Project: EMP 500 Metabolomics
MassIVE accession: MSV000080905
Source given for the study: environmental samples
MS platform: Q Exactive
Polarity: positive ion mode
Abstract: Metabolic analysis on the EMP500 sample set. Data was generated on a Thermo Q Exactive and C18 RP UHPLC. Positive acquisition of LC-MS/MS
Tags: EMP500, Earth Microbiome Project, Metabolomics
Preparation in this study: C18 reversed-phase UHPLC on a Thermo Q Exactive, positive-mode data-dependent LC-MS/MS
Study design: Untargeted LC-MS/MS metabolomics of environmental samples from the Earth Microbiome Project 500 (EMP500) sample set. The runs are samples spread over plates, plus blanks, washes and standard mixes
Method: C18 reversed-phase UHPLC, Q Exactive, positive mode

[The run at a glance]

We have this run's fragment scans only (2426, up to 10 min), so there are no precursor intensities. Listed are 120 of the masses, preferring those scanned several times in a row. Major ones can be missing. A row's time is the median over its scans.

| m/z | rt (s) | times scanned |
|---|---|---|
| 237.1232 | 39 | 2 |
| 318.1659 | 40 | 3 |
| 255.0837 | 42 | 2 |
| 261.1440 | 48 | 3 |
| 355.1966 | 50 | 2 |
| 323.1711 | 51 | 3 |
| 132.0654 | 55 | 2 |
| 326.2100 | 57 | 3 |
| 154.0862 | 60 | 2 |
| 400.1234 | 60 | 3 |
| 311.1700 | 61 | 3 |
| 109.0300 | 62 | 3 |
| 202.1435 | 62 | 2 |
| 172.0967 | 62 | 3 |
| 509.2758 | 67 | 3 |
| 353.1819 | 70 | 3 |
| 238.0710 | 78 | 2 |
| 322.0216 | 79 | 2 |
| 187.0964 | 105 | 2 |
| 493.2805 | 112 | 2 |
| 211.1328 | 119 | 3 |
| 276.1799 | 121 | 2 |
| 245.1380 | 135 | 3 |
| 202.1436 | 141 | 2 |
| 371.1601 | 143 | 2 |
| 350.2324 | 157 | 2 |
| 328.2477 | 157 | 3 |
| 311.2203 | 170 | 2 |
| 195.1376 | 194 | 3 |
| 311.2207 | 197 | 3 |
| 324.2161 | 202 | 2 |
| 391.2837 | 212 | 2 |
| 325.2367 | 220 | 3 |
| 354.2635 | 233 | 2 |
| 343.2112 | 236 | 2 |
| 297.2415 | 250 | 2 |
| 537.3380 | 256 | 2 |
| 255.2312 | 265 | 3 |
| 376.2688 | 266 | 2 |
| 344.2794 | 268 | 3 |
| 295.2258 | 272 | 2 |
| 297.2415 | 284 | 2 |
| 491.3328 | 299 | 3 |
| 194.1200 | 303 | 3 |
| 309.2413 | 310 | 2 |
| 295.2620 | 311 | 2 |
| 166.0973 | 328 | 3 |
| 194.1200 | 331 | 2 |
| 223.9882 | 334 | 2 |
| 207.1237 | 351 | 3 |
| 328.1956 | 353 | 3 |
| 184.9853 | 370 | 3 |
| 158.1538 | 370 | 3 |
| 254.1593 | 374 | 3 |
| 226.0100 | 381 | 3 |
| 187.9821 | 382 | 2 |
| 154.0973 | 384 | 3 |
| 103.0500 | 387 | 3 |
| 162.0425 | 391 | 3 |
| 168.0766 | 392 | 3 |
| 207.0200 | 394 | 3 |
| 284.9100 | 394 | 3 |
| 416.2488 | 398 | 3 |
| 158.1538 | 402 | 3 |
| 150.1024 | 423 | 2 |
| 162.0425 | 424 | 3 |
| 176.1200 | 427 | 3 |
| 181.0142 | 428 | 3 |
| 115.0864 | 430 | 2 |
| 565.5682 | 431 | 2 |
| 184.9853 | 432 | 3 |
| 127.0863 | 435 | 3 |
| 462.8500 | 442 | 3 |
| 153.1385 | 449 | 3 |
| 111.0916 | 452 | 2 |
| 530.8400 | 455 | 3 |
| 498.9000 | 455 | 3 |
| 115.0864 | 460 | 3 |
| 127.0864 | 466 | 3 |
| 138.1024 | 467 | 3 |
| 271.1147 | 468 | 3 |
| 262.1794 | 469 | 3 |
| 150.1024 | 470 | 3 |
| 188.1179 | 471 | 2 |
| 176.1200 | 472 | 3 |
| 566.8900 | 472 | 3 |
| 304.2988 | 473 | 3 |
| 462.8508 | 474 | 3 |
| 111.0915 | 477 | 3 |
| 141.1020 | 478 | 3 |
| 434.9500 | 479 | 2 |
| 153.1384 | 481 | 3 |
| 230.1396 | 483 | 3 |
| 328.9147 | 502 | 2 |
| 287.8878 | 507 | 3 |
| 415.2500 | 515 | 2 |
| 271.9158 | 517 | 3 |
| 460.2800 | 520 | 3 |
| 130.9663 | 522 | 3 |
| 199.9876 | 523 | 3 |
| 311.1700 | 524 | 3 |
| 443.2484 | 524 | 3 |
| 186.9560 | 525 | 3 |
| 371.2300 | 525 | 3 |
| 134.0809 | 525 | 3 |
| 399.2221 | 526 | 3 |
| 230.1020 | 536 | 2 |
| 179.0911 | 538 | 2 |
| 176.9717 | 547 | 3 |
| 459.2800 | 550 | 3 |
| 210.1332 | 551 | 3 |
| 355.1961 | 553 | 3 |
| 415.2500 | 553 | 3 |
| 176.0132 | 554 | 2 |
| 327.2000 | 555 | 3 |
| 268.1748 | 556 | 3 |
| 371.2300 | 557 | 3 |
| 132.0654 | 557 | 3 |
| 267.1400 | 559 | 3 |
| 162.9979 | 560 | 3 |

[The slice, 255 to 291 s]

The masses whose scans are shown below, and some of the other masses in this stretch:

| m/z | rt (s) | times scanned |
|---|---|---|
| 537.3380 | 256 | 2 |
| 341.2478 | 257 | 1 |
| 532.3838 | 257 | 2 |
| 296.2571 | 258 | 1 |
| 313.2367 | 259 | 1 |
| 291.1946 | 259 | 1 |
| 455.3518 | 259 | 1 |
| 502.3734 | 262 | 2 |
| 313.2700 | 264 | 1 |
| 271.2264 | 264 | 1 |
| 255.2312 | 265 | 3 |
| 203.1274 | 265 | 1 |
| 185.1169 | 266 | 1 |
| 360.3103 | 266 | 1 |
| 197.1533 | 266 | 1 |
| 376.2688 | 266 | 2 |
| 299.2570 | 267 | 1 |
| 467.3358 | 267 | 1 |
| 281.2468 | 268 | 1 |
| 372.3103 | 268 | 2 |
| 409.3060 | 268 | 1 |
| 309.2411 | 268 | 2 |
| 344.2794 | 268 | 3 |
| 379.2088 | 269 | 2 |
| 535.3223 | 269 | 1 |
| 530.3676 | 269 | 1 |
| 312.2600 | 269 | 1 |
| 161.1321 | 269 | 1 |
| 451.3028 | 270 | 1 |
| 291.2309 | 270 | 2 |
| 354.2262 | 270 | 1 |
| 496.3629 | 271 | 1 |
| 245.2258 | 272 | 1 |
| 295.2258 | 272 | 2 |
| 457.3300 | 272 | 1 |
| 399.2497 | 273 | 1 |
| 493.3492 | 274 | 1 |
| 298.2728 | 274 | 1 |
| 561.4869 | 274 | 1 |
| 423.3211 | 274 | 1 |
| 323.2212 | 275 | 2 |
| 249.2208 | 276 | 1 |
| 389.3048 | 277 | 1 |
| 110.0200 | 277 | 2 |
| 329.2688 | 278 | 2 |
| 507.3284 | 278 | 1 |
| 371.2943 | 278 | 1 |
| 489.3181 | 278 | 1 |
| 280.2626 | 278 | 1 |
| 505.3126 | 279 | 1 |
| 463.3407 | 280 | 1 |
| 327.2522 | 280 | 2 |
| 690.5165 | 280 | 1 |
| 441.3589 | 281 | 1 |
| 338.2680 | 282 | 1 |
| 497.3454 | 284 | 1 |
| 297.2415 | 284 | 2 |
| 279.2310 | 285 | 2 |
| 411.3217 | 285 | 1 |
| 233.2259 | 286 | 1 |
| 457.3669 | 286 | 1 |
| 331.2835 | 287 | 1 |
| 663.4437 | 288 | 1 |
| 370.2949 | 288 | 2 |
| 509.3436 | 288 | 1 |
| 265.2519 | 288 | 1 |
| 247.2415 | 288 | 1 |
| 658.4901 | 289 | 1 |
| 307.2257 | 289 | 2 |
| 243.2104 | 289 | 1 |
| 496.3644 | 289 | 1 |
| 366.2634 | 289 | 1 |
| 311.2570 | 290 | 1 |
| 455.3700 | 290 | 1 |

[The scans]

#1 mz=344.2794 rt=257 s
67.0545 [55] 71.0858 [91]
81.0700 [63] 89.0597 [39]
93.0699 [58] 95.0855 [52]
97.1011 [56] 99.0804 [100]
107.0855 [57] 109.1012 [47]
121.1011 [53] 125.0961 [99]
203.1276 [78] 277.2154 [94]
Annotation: C19H38NO4+; most likely C19H34O4 as [M+NH4]+. No structure assigned.
Annotated peaks: 67.0545 C5H7+; 71.0858 C5H11+; 81.0700 C6H9+; 93.0699 C7H9+; 95.0855 C7H11+; 97.1011 C7H13+; 99.0804 C6H11O+; 107.0855 C8H11+; 109.1012 C8H13+; 121.1011 C9H13+; 125.0961 C8H13O+; 203.1276 C10H19O4+; 277.2154 C18H29O2+

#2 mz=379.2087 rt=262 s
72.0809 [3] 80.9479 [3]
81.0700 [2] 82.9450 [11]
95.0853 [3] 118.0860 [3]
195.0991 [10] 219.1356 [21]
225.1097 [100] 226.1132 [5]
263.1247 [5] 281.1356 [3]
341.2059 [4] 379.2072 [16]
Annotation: Best ion formula, uncertain: C19H32NaO6+. This scan alone may not settle the call.
Annotated peaks: 195.0991 C9H16NaO3+; 219.1356 C12H20NaO2+; 225.1097 C10H18NaO4+; 263.1247 C13H20NaO4+; 379.2072 C19H32NaO6+ precursor

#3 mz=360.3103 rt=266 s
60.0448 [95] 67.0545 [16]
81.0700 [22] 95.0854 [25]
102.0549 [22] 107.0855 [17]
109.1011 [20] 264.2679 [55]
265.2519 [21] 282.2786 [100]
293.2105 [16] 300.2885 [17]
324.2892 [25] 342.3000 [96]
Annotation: C20H41NO4, [M+H]+: Cer 20:0;O3 or an isomer (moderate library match). Only the total of carbons and double bonds is known.
Annotated peaks: 60.0448 C2H6NO+; 67.0545 C5H7+; 81.0700 C6H9+; 95.0854 C7H11+; 102.0549 C4H8NO2+; 107.0855 C8H11+; 109.1011 C8H13+; 264.2679 C18H34N+; 265.2519 C18H33O+; 282.2786 C18H36NO+ (C2H6O3 lost); 300.2885 C18H38NO2+ (C2H4O2 lost); 324.2892 C20H38NO2+ (2 H2O lost); 342.3000 C20H40NO3+ (H2O lost)

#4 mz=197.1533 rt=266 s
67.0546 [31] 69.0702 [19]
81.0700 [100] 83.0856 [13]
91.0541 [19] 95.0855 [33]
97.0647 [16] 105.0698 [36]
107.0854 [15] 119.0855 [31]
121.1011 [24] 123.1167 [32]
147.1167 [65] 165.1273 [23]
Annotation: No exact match. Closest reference: FA 12:2;O2 ([M+H]+ 229.1434), shifted by -31.9898 (-O2). Likely C12H20O2, observed as [M+H]+. Reads as two oxygens fewer. Treat the relationship as a lead only.
Annotated peaks: 67.0546 C5H7+; 69.0702 C5H9+; 81.0700 C6H9+; 83.0856 C6H11+; 91.0541 C7H7+; 95.0855 C7H11+; 97.0647 C6H9O+; 105.0698 C8H9+; 107.0854 C8H11+ (C4H10O2 lost); 119.0855 C9H11+; 121.1011 C9H13+ (C3H8O2 lost); 123.1167 C9H15+ (C3H6O2 lost); 147.1167 C11H15+; 165.1273 C11H17O+ (CH4O lost)

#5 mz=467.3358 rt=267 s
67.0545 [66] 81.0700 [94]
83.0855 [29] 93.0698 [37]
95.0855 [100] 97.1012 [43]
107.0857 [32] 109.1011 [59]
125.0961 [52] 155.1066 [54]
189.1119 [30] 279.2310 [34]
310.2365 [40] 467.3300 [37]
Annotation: Composition C27H47O6+; not identified further.
Annotated peaks: 67.0545 C5H7+; 81.0700 C6H9+; 83.0855 C6H11+; 93.0698 C7H9+; 95.0855 C7H11+; 97.1012 C7H13+; 107.0857 C8H11+; 109.1011 C8H13+; 125.0961 C8H13O+; 155.1066 C9H15O2+; 189.1119 C9H17O4+; 279.2310 C18H31O2+

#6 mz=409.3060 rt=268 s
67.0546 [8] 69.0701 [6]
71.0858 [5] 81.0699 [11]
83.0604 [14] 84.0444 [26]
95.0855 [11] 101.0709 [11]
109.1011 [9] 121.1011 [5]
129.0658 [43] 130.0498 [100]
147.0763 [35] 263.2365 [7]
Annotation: C23H40N2O4, seen as [M+H]+: FA 18:2 amide of glutamine. Class: N-acyl amide.
Annotated peaks: 67.0546 C5H7+; 69.0701 C5H9+; 71.0858 C5H11+; 81.0699 C6H9+; 83.0604 C4H7N2+; 84.0444 C4H6NO+; 95.0855 C7H11+; 101.0709 C4H9N2O+; 109.1011 C8H13+; 121.1011 C9H13+; 129.0658 C5H9N2O2+; 130.0498 C5H8NO3+; 147.0763 C5H11N2O3+; 263.2365 C18H31O+

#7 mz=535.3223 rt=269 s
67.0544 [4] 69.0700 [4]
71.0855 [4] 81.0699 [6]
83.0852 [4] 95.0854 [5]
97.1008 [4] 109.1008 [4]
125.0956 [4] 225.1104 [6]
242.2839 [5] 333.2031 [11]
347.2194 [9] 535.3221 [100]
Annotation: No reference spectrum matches. Candidate ion formulas, none certain: C25H47N2O10+, score 0.23. By mass alone: 109.1008 C8H13+, 97.1008 C7H13+, 95.0854 C7H11+, 83.0852 C6H11+, 81.0699 C6H9+, 71.0855 C5H11+, 69.0700 C5H9+, 67.0544 C5H7+.

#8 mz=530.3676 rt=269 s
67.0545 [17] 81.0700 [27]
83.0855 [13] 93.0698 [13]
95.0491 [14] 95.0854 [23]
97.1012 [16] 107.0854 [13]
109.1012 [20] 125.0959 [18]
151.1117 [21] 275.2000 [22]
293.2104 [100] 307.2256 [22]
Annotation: Best ion formula, uncertain: C28H52NO8+. Another ion of the same compound would help confirm this.
Annotated peaks: 67.0545 C5H7+; 81.0700 C6H9+; 83.0855 C6H11+; 93.0698 C7H9+; 95.0491 C6H7O+; 95.0854 C7H11+; 97.1012 C7H13+; 107.0854 C8H11+; 109.1012 C8H13+; 125.0959 C8H13O+; 151.1117 C10H15O+; 275.2000 C18H27O2+; 293.2104 C18H29O3+; 307.2256 C19H31O3+

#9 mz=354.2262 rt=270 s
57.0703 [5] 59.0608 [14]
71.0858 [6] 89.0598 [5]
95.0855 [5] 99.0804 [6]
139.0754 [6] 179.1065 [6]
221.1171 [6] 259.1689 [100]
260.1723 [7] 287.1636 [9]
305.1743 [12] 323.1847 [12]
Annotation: C19H32NO5+; most likely C19H28O5 as [M+NH4]+. No structure assigned.
Annotated peaks: 57.0703 C4H9+; 71.0858 C5H11+; 95.0855 C7H11+; 99.0804 C6H11O+; 139.0754 C8H11O2+; 179.1065 C11H15O2+; 221.1171 C13H17O3+; 259.1689 C17H23O2+; 287.1636 C18H23O3+; 305.1743 C18H25O4+; 323.1847 C18H27O5+ (CH5N lost)

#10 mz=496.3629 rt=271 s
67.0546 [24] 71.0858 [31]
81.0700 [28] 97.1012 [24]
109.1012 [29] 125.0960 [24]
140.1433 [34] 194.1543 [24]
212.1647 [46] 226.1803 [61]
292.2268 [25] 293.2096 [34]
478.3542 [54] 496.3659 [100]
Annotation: Composition C28H50NO6+; not identified further.
Annotated peaks: 67.0546 C5H7+; 71.0858 C5H11+; 81.0700 C6H9+; 97.1012 C7H13+; 109.1012 C8H13+; 125.0960 C8H13O+; 140.1433 C9H18N+; 194.1543 C12H20NO+; 212.1647 C12H22NO2+; 226.1803 C13H24NO2+; 292.2268 C18H30NO2+; 293.2096 C18H29O3+; 478.3542 C28H48NO5+ (H2O lost); 496.3659 C28H50NO6+ precursor

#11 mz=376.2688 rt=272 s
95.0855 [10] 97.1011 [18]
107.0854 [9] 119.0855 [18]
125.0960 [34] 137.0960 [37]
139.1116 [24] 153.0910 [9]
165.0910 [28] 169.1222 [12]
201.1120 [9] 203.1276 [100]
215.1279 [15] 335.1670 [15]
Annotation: C19H38NO6+; most likely C19H34O6 as [M+NH4]+. No structure assigned.
Annotated peaks: 95.0855 C7H11+; 97.1011 C7H13+; 107.0854 C8H11+; 119.0855 C9H11+; 125.0960 C8H13O+; 137.0960 C9H13O+; 139.1116 C9H15O+; 153.0910 C9H13O2+; 165.0910 C10H13O2+; 169.1222 C10H17O2+; 201.1120 C10H17O4+; 203.1276 C10H19O4+; 215.1279 C11H19O4+

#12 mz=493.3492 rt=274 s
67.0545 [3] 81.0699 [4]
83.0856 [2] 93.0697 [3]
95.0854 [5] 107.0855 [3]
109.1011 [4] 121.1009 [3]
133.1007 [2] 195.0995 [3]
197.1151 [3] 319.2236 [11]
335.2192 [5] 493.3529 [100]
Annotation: Best ion formula, uncertain: C27H50NaO6+.
Annotated peaks: 67.0545 C5H7+; 81.0699 C6H9+; 83.0856 C6H11+; 93.0697 C7H9+; 95.0854 C7H11+; 107.0855 C8H11+; 109.1011 C8H13+; 121.1009 C9H13+; 133.1007 C10H13+; 195.0995 C9H16NaO3+; 197.1151 C9H18NaO3+; 319.2236 C18H32NaO3+; 335.2192 C18H32NaO4+; 493.3529 C27H50NaO6+ precursor

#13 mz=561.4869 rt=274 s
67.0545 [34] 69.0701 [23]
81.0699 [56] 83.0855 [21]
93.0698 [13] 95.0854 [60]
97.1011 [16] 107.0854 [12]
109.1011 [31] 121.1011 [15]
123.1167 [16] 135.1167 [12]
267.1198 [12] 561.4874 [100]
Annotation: Composition C36H65O4+; not identified further. Class: Fatty Acyls.
Annotated peaks: 67.0545 C5H7+; 69.0701 C5H9+; 81.0699 C6H9+; 83.0855 C6H11+; 93.0698 C7H9+; 95.0854 C7H11+; 97.1011 C7H13+; 107.0854 C8H11+; 109.1011 C8H13+; 121.1011 C9H13+; 123.1167 C9H15+; 135.1167 C10H15+; 561.4874 C36H65O4+ precursor

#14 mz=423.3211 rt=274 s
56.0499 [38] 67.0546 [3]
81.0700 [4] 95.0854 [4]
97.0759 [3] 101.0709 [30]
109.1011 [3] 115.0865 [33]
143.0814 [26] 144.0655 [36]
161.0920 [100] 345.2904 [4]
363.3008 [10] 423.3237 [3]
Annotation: C24H43N2O4+; most likely C24H42N2O4 as [M+H]+. No structure assigned. Class: Carboxylic acids and derivatives.
Annotated peaks: 56.0499 C3H6N+; 81.0700 C6H9+; 95.0854 C7H11+; 101.0709 C4H9N2O+; 115.0865 C5H11N2O+; 143.0814 C6H11N2O2+; 144.0655 C6H10NO3+; 161.0920 C6H13N2O3+; 363.3008 C22H39N2O2+ (C2H4O2 lost); 423.3237 C24H43N2O4+ precursor

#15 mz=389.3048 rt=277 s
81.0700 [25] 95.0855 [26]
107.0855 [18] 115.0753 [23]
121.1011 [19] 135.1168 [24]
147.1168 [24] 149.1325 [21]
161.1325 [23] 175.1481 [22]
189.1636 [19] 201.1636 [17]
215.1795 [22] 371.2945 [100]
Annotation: Composition C25H41O3+; not identified further. Class: Steroids and steroid derivatives.
Possible structures for C25H42O4 [M+H-H2O]+ (probability): 0.23 Methyl Deoxycholate, COC(=O)CCC(C)C1CCC2C3CCC4CC(O)CCC4(C)C3CC(O)C12C; 0.03 COC1CCC2(C)C(CCC3C2CC(O)C2(C)C(C(C)CCC(=O)O)CCC32)C1; 0.74 none of these
Annotated peaks: 81.0700 C6H9+; 95.0855 C7H11+; 107.0855 C8H11+; 115.0753 C6H11O2+; 121.1011 C9H13+; 135.1168 C10H15+; 147.1168 C11H15+; 149.1325 C11H17+; 161.1325 C12H17+; 175.1481 C13H19+; 189.1636 C14H21+; 201.1636 C15H21+; 215.1795 C16H23+; 371.2945 C25H39O2+ (H2O lost)

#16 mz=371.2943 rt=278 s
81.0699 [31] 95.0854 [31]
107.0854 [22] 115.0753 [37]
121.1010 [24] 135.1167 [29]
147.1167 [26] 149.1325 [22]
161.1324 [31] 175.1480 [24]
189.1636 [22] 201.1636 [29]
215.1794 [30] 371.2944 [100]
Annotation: Composition C25H39O2+; not identified further. Class: Steroids and steroid derivatives.
Annotated peaks: 81.0699 C6H9+; 95.0854 C7H11+; 107.0854 C8H11+; 115.0753 C6H11O2+; 121.1010 C9H13+; 135.1167 C10H15+; 147.1167 C11H15+; 149.1325 C11H17+; 161.1324 C12H17+; 175.1480 C13H19+; 189.1636 C14H21+; 201.1636 C15H21+; 215.1794 C16H23+; 371.2944 C25H39O2+ precursor

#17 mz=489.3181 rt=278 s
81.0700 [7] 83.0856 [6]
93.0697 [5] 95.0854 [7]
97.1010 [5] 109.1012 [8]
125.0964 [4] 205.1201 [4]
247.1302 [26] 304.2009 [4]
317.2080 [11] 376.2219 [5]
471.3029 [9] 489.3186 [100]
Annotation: Best ion formula, uncertain: C24H50KO7+. Another ion of the same compound would help confirm this.

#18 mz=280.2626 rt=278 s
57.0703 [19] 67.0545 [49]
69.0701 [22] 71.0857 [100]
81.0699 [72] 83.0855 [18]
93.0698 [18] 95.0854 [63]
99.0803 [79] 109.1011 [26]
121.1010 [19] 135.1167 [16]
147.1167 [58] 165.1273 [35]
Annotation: Best ion formula, uncertain: C18H34NO+.
Annotated peaks: 57.0703 C4H9+; 67.0545 C5H7+; 69.0701 C5H9+; 71.0857 C5H11+; 81.0699 C6H9+; 83.0855 C6H11+; 93.0698 C7H9+; 95.0854 C7H11+; 99.0803 C6H11O+; 109.1011 C8H13+; 121.1010 C9H13+; 135.1167 C10H15+; 147.1167 C11H15+; 165.1273 C11H17O+

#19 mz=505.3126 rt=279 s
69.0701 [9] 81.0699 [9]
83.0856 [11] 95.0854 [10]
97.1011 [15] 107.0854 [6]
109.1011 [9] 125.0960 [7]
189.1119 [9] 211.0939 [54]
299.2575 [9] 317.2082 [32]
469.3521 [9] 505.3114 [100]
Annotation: C27H46NaO7+; most likely C27H46O7 as [M+Na]+. No structure assigned.
Annotated peaks: 69.0701 C5H9+; 81.0699 C6H9+; 83.0856 C6H11+; 95.0854 C7H11+; 97.1011 C7H13+; 107.0854 C8H11+; 109.1011 C8H13+; 125.0960 C8H13O+; 189.1119 C9H17O4+; 211.0939 C9H16NaO4+; 299.2575 C18H35O3+; 317.2082 C18H30NaO3+; 505.3114 C27H46NaO7+ precursor

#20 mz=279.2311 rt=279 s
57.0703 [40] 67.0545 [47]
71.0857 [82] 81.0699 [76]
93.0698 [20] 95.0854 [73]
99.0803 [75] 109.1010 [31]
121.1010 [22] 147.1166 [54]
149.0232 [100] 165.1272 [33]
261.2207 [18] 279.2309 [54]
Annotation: Composition C18H31O2+; not identified further. Class: Fatty Acyls.
Annotated peaks: 57.0703 C4H9+; 67.0545 C5H7+; 71.0857 C5H11+; 81.0699 C6H9+; 93.0698 C7H9+; 95.0854 C7H11+; 99.0803 C6H11O+; 109.1010 C8H13+; 121.1010 C9H13+; 147.1166 C11H15+; 165.1272 C11H17O+; 261.2207 C18H29O+ (H2O lost); 279.2309 C18H31O2+ precursor

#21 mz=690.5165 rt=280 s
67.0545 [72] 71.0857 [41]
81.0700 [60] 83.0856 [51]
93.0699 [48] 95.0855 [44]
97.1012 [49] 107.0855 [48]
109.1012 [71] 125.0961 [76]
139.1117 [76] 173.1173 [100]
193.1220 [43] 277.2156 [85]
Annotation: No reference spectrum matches. Candidate ion formulas, none certain: C37H72NO10+, score 0.24. By mass alone: 109.1012 C8H13+, 107.0855 C8H11+, 97.1012 C7H13+, 95.0855 C7H11+, 93.0699 C7H9+, 83.0856 C6H11+, 81.0700 C6H9+, 71.0857 C5H11+, 67.0545 C5H7+.

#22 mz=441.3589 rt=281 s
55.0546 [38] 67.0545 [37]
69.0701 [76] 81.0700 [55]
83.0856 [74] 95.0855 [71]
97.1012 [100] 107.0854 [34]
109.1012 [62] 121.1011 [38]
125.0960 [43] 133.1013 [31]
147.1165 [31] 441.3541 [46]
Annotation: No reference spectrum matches. Candidate ion formulas, none certain: C26H49O5+, score 0.53. If right, neutral C26H48O5, [M+H]+. Assuming C26H49O5+: fragment formulas: 147.1165 C11H15+, 133.1013 C10H13+, 125.0960 C8H13O+, 121.1011 C9H13+, 109.1012 C8H13+, 107.0854 C8H11+, 97.1012 C7H13+, 95.0855 C7H11+, 83.0856 C6H11+, 81.0700 C6H9+, 69.0701 C5H9+, 67.0545 C5H7+, 55.0546 C4H7+.

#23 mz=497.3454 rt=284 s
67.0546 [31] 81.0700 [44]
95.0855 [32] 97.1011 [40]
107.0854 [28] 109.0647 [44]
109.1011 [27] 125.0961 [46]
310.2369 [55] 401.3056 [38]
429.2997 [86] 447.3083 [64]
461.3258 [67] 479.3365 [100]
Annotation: Best ion formula, uncertain: C28H49O7+.
Annotated peaks: 67.0546 C5H7+; 81.0700 C6H9+; 95.0855 C7H11+; 97.1011 C7H13+; 107.0854 C8H11+; 109.0647 C7H9O+; 109.1011 C8H13+; 125.0961 C8H13O+; 401.3056 C26H41O3+; 429.2997 C27H41O4+; 447.3083 C27H43O5+; 461.3258 C28H45O5+ (2 H2O lost); 479.3365 C28H47O6+ (H2O lost)

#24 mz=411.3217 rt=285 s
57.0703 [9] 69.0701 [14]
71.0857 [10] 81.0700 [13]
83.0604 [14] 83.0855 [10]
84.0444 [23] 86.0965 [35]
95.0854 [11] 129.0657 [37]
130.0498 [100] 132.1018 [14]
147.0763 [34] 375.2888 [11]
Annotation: C23H43N2O4+; most likely C23H42N2O4 as [M+H]+. No structure assigned. Class: Carboxylic acids and derivatives.
Annotated peaks: 57.0703 C4H9+; 69.0701 C5H9+; 71.0857 C5H11+; 81.0700 C6H9+; 83.0604 C4H7N2+; 83.0855 C6H11+; 84.0444 C4H6NO+; 86.0965 C5H12N+; 95.0854 C7H11+; 129.0657 C5H9N2O2+; 130.0498 C5H8NO3+; 132.1018 C6H14NO2+; 147.0763 C5H11N2O3+

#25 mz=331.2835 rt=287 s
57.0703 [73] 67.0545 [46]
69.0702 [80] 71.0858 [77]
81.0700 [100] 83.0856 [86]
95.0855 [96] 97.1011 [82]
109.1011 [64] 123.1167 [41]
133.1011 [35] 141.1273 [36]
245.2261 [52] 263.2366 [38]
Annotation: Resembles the [M+CH3OH+H]+ spectrum of Nephromopsic acid (CCCCCCCCCCCCCC1OC(=O)C(C)C1C(=O)O, m/z 359.2792); the precursor differs by -CO. That gives C18H34O3 ([M+CH3OH+H]+). The scaffold is a hypothesis.
Annotated peaks: 57.0703 C4H9+; 67.0545 C5H7+; 69.0702 C5H9+; 71.0858 C5H11+; 81.0700 C6H9+; 83.0856 C6H11+; 95.0855 C7H11+; 97.1011 C7H13+; 109.1011 C8H13+; 123.1167 C9H15+; 133.1011 C10H13+; 245.2261 C18H29+; 263.2366 C18H31O+

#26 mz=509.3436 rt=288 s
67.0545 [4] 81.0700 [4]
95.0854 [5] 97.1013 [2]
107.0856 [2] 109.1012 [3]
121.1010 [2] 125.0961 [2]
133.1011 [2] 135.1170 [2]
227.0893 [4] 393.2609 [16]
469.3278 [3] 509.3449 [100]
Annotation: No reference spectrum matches. Candidate ion formulas, none certain: C24H49N2O9+, score 0.38. By mass alone: 135.1170 C10H15+, 133.1011 C10H13+, 121.1010 C9H13+, 109.1012 C8H13+, 107.0856 C8H11+, 97.1013 C7H13+, 95.0854 C7H11+, 81.0700 C6H9+, 67.0545 C5H7+.

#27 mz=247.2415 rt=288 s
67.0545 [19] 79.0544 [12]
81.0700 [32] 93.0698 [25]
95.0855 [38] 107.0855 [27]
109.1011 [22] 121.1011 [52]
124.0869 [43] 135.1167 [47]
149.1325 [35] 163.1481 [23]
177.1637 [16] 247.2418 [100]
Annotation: Composition C18H31+; not identified further.
Annotated peaks: 67.0545 C5H7+; 79.0544 C6H7+; 81.0700 C6H9+; 93.0698 C7H9+; 95.0855 C7H11+; 107.0855 C8H11+; 109.1011 C8H13+; 121.1011 C9H13+; 135.1167 C10H15+; 149.1325 C11H17+ (C7H14 lost); 163.1481 C12H19+ (C6H12 lost); 177.1637 C13H21+ (C5H10 lost); 247.2418 C18H31+ precursor

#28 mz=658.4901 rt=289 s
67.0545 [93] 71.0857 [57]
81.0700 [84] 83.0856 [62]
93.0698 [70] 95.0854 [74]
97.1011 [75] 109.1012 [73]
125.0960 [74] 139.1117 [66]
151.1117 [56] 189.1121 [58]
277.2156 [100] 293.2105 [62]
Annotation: Best ion formula, uncertain: C36H68NO9+. Another ion of the same compound would help confirm this.
Annotated peaks: 67.0545 C5H7+; 71.0857 C5H11+; 81.0700 C6H9+; 83.0856 C6H11+; 93.0698 C7H9+; 95.0854 C7H11+; 97.1011 C7H13+; 109.1012 C8H13+; 125.0960 C8H13O+; 139.1117 C9H15O+; 151.1117 C10H15O+; 189.1121 C9H17O4+; 277.2156 C18H29O2+; 293.2105 C18H29O3+

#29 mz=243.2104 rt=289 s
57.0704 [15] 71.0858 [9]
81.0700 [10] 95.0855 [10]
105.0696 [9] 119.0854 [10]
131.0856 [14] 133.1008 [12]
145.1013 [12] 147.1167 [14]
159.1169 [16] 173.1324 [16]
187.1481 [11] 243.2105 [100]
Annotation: Composition C18H27+; not identified further.
Annotated peaks: 57.0704 C4H9+; 71.0858 C5H11+; 81.0700 C6H9+; 95.0855 C7H11+; 105.0696 C8H9+; 119.0854 C9H11+; 131.0856 C10H11+; 133.1008 C10H13+; 145.1013 C11H13+ (C7H14 lost); 147.1167 C11H15+ (C7H12 lost); 159.1169 C12H15+ (C6H12 lost); 173.1324 C13H17+ (C5H10 lost); 187.1481 C14H19+ (C4H8 lost); 243.2105 C18H27+ precursor

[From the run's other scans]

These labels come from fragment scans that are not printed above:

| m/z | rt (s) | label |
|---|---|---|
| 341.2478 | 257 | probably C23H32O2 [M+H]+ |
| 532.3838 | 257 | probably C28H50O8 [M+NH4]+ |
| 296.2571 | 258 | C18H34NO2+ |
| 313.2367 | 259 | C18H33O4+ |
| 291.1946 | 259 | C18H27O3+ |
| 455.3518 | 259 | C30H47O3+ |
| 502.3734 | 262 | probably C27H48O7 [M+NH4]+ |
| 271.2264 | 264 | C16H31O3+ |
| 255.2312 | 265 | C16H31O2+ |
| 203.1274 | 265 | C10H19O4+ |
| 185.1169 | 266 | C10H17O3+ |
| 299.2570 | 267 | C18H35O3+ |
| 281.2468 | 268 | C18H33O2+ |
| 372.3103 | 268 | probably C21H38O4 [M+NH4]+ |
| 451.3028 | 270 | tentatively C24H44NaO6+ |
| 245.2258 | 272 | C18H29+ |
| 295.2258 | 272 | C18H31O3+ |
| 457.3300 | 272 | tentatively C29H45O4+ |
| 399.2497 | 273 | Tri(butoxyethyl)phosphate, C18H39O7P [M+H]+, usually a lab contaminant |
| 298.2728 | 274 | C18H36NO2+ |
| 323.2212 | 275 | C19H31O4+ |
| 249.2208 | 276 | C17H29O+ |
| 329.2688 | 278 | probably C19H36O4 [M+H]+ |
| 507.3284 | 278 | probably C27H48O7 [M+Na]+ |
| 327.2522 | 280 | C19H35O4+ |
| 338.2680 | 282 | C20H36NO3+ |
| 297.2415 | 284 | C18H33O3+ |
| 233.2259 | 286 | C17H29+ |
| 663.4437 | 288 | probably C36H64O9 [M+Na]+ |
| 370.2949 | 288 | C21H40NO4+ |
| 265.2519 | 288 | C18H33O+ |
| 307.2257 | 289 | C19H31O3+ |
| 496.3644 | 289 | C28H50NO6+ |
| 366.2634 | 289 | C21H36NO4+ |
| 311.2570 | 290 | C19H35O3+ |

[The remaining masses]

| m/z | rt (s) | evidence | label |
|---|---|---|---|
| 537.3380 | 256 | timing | probably [M+Na]+ of the molecule that gives 532.3838 (C28H50O8) |
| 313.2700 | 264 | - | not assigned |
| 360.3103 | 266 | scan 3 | tentatively Cer 20:0;O3 or an isomer, C20H41NO4 [M+H]+ |
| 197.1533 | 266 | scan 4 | probably C12H20O2 [M+H]+ |
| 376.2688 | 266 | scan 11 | probably C19H34O6 [M+NH4]+ |
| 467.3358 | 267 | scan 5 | C27H47O6+ |
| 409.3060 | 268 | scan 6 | putatively FA 18:2 amide of glutamine, C23H40N2O4 [M+H]+ |
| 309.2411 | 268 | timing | probably [M+H-H2O]+ of the molecule that gives 344.2794 (C19H34O4) |
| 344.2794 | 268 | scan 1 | probably C19H34O4 [M+NH4]+ |
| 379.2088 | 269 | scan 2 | tentatively C19H32NaO6+ |
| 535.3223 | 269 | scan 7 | not assigned |
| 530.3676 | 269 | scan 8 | tentatively C28H52NO8+ |
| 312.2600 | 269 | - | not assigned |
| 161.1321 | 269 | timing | probably [M+H-2H2O]+ of the molecule that gives 197.1533 (C12H20O2) |
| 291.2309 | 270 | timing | probably [M+H-2H2O]+ of the molecule that gives 344.2794 (C19H34O4) |
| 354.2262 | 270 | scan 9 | probably C19H28O5 [M+NH4]+ |
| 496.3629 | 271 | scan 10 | C28H50NO6+ |
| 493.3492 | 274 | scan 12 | tentatively C27H50NaO6+ |
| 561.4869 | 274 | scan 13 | C36H65O4+ |
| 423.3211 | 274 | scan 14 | probably C24H42N2O4 [M+H]+ |
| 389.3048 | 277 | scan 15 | C25H41O3+ |
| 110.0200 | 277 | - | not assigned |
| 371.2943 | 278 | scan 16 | C25H39O2+ |
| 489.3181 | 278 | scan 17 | tentatively C24H50KO7+ |
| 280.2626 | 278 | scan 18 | tentatively C18H34NO+ |
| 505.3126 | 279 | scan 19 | probably C27H46O7 [M+Na]+ |
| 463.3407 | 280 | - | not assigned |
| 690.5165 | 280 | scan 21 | not assigned |
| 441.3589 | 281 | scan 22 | not assigned |
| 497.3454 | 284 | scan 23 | tentatively C28H49O7+ |
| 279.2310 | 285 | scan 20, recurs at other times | C18H31O2+ (perhaps background, or a peak's tail) |
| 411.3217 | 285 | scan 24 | probably C23H42N2O4 [M+H]+ |
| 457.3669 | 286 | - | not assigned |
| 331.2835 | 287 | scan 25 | probably C18H34O3 [M+CH3OH+H]+ |
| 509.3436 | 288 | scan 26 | not assigned |
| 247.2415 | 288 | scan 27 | C18H31+ |
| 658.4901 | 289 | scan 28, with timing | probably [M+NH4]+ of the molecule that gives 663.4437 (C36H64O9) |
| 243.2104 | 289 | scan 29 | C18H27+ |
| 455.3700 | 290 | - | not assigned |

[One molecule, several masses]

- At 257 s, 2 masses probably come from one molecule, C28H50O8: 532.3838 [M+NH4]+ and 537.3380 [M+Na]+.
- At 266 s, 2 masses probably come from one molecule, C12H20O2: 197.1533 [M+H]+ and 161.1321 [M+H-2H2O]+.
- At 268 s, 3 masses probably come from one molecule, C19H34O4: 344.2794 [M+NH4]+, 309.2411 [M+H-H2O]+ and 291.2309 [M+H-2H2O]+.
- At 288 s, 2 masses probably come from one molecule, C36H64O9: 663.4437 [M+Na]+ and 658.4901 [M+NH4]+.